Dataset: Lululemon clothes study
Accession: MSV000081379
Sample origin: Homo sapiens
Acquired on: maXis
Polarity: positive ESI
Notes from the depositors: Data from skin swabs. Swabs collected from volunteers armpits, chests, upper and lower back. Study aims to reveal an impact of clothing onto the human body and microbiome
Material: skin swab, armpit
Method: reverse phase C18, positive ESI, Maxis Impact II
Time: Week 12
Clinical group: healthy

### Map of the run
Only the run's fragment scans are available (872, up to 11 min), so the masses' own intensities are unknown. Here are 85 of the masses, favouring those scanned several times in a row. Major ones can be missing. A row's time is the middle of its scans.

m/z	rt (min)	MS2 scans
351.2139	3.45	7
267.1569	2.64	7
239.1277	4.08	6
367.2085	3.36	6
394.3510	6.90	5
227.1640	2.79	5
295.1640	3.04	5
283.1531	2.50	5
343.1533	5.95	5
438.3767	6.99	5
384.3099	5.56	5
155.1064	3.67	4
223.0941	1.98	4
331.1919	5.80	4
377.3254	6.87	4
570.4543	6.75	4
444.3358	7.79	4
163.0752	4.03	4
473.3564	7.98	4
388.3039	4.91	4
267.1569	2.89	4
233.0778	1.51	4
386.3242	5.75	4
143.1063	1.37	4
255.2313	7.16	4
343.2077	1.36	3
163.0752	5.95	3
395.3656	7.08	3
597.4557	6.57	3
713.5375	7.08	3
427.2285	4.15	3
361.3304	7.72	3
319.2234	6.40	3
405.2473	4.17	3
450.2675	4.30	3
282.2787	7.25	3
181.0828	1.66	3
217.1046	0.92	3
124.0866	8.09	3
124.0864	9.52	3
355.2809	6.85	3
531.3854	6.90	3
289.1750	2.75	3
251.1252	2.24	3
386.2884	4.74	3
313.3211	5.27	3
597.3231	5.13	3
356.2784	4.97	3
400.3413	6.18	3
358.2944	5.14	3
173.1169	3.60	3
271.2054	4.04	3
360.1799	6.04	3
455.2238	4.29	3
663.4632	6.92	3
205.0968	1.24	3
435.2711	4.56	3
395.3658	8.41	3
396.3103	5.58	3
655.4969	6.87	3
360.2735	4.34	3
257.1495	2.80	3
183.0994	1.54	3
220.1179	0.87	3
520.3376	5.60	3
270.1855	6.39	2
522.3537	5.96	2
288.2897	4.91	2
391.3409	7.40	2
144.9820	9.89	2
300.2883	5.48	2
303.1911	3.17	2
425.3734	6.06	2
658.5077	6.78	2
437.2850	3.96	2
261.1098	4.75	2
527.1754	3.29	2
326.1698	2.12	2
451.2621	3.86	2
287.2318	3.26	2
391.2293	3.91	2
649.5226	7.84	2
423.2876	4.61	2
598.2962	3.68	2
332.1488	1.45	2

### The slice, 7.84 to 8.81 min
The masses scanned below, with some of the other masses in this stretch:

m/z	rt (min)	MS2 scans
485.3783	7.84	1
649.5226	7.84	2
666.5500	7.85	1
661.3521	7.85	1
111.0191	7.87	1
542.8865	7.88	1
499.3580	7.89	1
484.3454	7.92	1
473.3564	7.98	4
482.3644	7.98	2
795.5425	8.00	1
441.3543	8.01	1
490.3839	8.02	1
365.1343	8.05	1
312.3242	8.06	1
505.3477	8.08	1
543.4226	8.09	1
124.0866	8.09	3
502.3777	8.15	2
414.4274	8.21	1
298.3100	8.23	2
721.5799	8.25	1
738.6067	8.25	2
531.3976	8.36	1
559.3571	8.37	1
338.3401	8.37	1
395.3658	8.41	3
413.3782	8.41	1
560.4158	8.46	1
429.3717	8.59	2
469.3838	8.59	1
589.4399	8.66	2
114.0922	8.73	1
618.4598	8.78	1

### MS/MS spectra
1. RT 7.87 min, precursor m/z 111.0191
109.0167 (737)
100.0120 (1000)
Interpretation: Best ion formula, uncertain: C2H8O3P+. This scan alone may not settle the call.

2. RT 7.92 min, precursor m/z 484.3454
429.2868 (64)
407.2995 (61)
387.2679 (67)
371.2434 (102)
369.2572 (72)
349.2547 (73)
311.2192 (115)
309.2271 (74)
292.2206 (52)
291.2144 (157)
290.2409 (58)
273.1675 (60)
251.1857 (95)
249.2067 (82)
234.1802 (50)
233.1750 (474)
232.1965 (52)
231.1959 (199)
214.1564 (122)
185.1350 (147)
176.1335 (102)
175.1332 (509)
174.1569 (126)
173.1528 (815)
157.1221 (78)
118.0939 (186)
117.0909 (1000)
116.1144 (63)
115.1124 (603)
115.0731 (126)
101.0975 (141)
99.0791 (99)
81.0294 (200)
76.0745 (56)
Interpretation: C23H50NO9+; most likely C23H46O9 as [M+NH4]+. No structure assigned. Confidence 0.78.
Annotated peaks: 99.0791 C6H11O+; 101.0975 C6H13O+; 115.1124 C7H15O+; 117.0909 C6H13O2+; 157.1221 C9H17O2+; 173.1528 C10H21O2+; 175.1332 C9H19O3+; 231.1959 C13H27O3+; 233.1750 C12H25O4+; 249.2067 C13H29O4+; 251.1857 C12H27O5+; 291.2144 C15H31O5+; 309.2271 C15H33O6+; 349.2547 C18H37O6+; 371.2434 C20H35O6+; 407.2995 C21H43O7+

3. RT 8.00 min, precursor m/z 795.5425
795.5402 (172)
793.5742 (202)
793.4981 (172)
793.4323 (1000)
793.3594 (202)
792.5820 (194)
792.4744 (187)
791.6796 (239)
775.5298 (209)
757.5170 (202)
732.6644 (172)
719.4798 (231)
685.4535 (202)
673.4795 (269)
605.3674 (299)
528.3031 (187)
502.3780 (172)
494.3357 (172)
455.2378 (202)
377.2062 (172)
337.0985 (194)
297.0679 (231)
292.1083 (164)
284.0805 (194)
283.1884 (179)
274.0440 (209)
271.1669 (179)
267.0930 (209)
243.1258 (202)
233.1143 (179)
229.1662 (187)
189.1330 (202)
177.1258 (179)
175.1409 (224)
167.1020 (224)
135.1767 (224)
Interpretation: Best ion formula, uncertain: C39H80NaO14+. This scan alone may not settle the call. Much of the strong signal is not assigned to this ion.

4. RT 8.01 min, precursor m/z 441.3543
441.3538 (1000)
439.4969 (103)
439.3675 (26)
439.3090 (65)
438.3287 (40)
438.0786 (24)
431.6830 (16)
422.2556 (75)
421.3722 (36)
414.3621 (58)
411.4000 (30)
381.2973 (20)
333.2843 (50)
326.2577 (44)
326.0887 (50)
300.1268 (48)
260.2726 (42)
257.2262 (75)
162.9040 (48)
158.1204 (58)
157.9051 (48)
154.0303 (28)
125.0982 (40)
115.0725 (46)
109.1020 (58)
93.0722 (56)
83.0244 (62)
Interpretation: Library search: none. No formula scored well. By mass alone: 109.1020 C8H13+, 83.0244 C3H3N2O+.

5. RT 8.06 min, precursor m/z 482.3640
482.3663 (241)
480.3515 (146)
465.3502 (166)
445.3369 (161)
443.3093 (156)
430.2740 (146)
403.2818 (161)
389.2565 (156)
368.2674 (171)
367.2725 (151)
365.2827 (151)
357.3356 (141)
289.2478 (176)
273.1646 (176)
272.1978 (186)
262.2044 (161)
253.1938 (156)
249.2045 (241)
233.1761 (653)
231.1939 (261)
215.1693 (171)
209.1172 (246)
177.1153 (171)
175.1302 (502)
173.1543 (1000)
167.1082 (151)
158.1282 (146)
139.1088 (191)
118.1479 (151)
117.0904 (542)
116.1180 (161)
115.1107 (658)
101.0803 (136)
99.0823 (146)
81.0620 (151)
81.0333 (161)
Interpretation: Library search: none. No formula scored well. By mass alone: 116.1180 C5H14N3+, 99.0823 C6H11O+.

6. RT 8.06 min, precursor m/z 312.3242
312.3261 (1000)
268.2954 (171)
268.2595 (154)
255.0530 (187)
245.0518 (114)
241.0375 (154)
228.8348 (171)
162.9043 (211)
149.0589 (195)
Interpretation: Best ion formula, uncertain: C20H42NO+. This scan alone may not settle the call.

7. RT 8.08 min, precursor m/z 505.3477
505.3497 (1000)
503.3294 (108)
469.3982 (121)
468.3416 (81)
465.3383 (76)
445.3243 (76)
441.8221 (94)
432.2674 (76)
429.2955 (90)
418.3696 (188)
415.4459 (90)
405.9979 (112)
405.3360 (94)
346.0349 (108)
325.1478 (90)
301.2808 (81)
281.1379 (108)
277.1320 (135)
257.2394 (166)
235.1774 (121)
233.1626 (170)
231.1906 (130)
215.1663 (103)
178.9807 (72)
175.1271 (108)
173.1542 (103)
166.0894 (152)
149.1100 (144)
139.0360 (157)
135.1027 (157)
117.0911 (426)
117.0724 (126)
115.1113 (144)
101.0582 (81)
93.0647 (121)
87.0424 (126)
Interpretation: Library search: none. No formula scored well. Neutral losses: C2H4O2 to 445.3243. By mass alone: 87.0424 C4H7O2+.

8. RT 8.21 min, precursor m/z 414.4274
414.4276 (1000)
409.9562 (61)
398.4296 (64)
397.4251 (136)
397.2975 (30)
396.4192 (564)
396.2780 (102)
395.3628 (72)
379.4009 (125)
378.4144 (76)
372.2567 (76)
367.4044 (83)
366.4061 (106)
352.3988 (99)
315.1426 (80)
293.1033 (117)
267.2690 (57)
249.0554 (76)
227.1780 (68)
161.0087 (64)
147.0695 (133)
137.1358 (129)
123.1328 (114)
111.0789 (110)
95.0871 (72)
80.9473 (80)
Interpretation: Best ion formula, uncertain: C26H56NO2+. This scan alone may not settle the call.

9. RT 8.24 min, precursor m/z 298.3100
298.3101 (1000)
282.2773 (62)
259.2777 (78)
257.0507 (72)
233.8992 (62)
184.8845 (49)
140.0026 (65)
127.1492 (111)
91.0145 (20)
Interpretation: C19H40NO+; most likely C19H39NO as [M+H]+. No structure assigned.

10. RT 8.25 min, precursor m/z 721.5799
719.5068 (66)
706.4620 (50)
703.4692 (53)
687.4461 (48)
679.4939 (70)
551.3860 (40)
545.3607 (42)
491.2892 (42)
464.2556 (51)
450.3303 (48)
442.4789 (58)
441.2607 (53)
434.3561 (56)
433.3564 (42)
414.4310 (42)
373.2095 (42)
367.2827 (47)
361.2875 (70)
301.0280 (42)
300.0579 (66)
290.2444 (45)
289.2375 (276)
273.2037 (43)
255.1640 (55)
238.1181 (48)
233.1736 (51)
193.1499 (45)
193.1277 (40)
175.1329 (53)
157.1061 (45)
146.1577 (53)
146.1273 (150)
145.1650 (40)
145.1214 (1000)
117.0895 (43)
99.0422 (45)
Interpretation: Best ion formula, uncertain: C40H81O10+. Confidence 0.56.
Annotated peaks: 99.0422 C5H7O2+; 117.0895 C6H13O2+; 145.1214 C8H17O2+; 175.1329 C9H19O3+; 233.1736 C12H25O4+; 273.2037 C15H29O4+; 289.2375 C16H33O4+; 361.2875 C27H37+; 367.2827 C22H39O4+; 373.2095 C15H33O10+; 433.3564 C24H49O6+

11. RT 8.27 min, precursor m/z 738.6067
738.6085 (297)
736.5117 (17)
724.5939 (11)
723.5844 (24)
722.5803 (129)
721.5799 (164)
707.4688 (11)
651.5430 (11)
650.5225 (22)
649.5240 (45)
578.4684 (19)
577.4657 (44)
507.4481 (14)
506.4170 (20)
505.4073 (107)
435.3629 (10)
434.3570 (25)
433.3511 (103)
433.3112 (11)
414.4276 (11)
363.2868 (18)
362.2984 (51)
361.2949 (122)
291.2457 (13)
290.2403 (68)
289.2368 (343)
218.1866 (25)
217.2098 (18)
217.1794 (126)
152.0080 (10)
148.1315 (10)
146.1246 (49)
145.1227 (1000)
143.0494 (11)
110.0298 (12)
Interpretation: Best ion formula, uncertain: C40H84NO10+. Confidence 0.53.
Ranked candidates for C40H80O10 [M+NH4]+: 1,6,11,16,21,26,31,36,41,46-decaoxacyclopentacontane, C1CCOCCCCOCCCCOCCCCOCCCCOCCCCOCCCCOCCCCOCCCCOCCCCOC1: 48%; something else: 52%
Annotated peaks: 145.1227 C8H17O2+; 217.1794 C12H25O3+; 289.2368 C16H33O4+; 361.2949 C20H41O5+; 433.3511 C24H49O6+; 505.4073 C28H57O7+; 577.4657 C32H65O8+; 649.5240 C36H73O9+; 721.5799 C40H81O10+; 722.5803 C39H80NO10+; 738.6085 precursor

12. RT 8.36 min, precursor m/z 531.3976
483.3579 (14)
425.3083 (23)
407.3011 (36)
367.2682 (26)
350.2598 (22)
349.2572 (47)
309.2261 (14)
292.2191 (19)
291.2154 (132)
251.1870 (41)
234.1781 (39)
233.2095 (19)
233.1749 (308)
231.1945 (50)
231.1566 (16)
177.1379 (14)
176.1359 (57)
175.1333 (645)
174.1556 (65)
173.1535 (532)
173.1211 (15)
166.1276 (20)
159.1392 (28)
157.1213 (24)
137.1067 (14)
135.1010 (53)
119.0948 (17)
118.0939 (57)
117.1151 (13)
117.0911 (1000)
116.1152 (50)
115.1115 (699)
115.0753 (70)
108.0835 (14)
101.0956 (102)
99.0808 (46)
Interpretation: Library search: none. Ranked ion formulas (unconfirmed): C28H55N2O7+, score 0.09. By mass alone: 135.1010 C6H15O3+.

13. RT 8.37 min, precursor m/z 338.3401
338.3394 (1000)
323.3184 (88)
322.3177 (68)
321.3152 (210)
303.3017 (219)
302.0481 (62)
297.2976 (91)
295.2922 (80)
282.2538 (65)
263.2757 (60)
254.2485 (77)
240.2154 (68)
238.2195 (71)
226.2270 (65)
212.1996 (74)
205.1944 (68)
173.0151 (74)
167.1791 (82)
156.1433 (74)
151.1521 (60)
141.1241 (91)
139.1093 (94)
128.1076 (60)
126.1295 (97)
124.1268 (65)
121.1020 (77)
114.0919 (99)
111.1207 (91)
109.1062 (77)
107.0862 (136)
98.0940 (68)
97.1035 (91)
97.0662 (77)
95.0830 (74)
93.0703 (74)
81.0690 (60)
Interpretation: Tentatively the lipid FA 22:1 amide (C22H43NO, [M+H]+). Confidence 0.58.
Annotated peaks: 81.0690 C6H9+; 93.0703 C7H9+; 97.0662 C6H9O+; 107.0862 C8H11+; 114.0919 C6H12NO+; 121.1020 C9H13+; 126.1295 C8H16N+; 128.1076 C7H14NO+; 167.1791 C12H23+; 212.1996 C13H26NO+; 238.2195 C15H28NO+; 254.2485 C16H32NO+; 263.2757 C19H35+; 303.3017 C22H39+; 321.3152 C22H41O+; 338.3394 precursor

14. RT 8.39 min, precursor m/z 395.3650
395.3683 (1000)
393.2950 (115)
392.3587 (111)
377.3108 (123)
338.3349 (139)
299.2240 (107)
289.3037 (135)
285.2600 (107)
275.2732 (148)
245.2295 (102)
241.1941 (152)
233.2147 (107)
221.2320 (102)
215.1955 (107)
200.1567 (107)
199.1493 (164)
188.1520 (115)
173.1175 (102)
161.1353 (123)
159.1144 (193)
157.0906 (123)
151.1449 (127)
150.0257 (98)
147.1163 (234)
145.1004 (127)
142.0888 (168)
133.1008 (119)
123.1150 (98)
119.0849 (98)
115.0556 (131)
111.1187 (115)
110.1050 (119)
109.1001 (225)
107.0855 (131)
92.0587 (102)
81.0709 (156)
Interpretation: Best ion formula, uncertain: C29H47+. This scan alone may not settle the call.

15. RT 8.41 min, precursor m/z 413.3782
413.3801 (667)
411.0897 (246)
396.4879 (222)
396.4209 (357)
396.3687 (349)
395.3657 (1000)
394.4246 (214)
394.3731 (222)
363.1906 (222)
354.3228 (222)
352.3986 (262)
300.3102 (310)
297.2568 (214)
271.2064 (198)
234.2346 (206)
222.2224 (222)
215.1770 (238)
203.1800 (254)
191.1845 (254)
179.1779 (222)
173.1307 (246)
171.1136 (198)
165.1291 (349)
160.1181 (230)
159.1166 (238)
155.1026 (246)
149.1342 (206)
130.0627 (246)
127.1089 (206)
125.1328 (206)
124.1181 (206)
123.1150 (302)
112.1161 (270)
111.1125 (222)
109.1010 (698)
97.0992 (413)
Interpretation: Composition C29H49O+; not identified further. Much of the strong signal is not assigned to this ion.

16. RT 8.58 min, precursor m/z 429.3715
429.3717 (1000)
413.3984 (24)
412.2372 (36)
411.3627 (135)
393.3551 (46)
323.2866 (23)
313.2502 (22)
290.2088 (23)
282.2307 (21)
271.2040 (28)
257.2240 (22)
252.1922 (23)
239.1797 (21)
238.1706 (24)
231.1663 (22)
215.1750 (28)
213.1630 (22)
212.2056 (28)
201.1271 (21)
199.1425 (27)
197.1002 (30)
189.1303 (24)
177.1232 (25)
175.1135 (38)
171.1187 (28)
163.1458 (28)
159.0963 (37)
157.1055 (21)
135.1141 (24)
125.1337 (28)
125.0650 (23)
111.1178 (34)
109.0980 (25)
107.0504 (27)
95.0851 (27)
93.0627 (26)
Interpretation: Best ion formula, uncertain: C29H49O2+.

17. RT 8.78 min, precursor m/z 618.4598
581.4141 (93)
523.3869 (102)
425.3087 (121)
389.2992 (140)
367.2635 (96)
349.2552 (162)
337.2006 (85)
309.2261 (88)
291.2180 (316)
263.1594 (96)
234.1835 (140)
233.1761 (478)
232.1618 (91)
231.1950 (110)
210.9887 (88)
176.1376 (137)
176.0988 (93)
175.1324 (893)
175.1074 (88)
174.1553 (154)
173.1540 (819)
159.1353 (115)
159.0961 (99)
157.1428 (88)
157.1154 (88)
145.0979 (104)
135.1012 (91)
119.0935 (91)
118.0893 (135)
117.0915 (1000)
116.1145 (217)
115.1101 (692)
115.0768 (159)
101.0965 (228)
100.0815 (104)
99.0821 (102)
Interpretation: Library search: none. No formula scored well. By mass alone: 135.1012 C6H15O3+, 99.0821 C6H11O+.

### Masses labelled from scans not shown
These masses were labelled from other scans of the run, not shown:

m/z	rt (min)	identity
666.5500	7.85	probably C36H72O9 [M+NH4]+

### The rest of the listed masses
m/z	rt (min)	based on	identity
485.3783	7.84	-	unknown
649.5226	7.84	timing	probably [M+H]+ of the molecule that gives 666.5500 (C36H72O9)
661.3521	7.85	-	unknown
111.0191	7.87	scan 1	tentatively C2H8O3P+
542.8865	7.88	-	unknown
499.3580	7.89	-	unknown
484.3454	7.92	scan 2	probably C23H46O9 [M+NH4]+
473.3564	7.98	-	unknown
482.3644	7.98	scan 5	unknown
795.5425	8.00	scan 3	tentatively C39H80NaO14+ (the spectrum may be mixed)
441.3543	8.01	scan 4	unknown
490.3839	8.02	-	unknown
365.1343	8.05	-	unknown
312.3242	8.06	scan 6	tentatively C20H42NO+
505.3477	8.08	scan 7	unknown
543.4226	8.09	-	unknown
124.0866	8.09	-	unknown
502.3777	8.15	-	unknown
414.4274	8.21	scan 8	tentatively C26H56NO2+
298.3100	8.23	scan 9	probably C19H39NO [M+H]+
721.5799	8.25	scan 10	tentatively C40H81O10+
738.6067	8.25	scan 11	tentatively C40H84NO10+
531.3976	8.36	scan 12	unknown
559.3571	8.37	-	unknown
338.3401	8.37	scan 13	tentatively FA 22:1 amide, C22H43NO [M+H]+, usually a lab contaminant
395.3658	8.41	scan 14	tentatively C29H47+
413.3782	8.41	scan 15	probably C29H49O+ (the spectrum may be mixed)
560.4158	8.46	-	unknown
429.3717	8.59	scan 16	tentatively C29H49O2+
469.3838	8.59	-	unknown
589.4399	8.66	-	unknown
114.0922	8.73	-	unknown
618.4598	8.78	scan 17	unknown

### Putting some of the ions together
- At 7.85 min, 2 masses probably come from one molecule, C36H72O9: 666.5500 [M+NH4]+ and 649.5226 [M+H]+.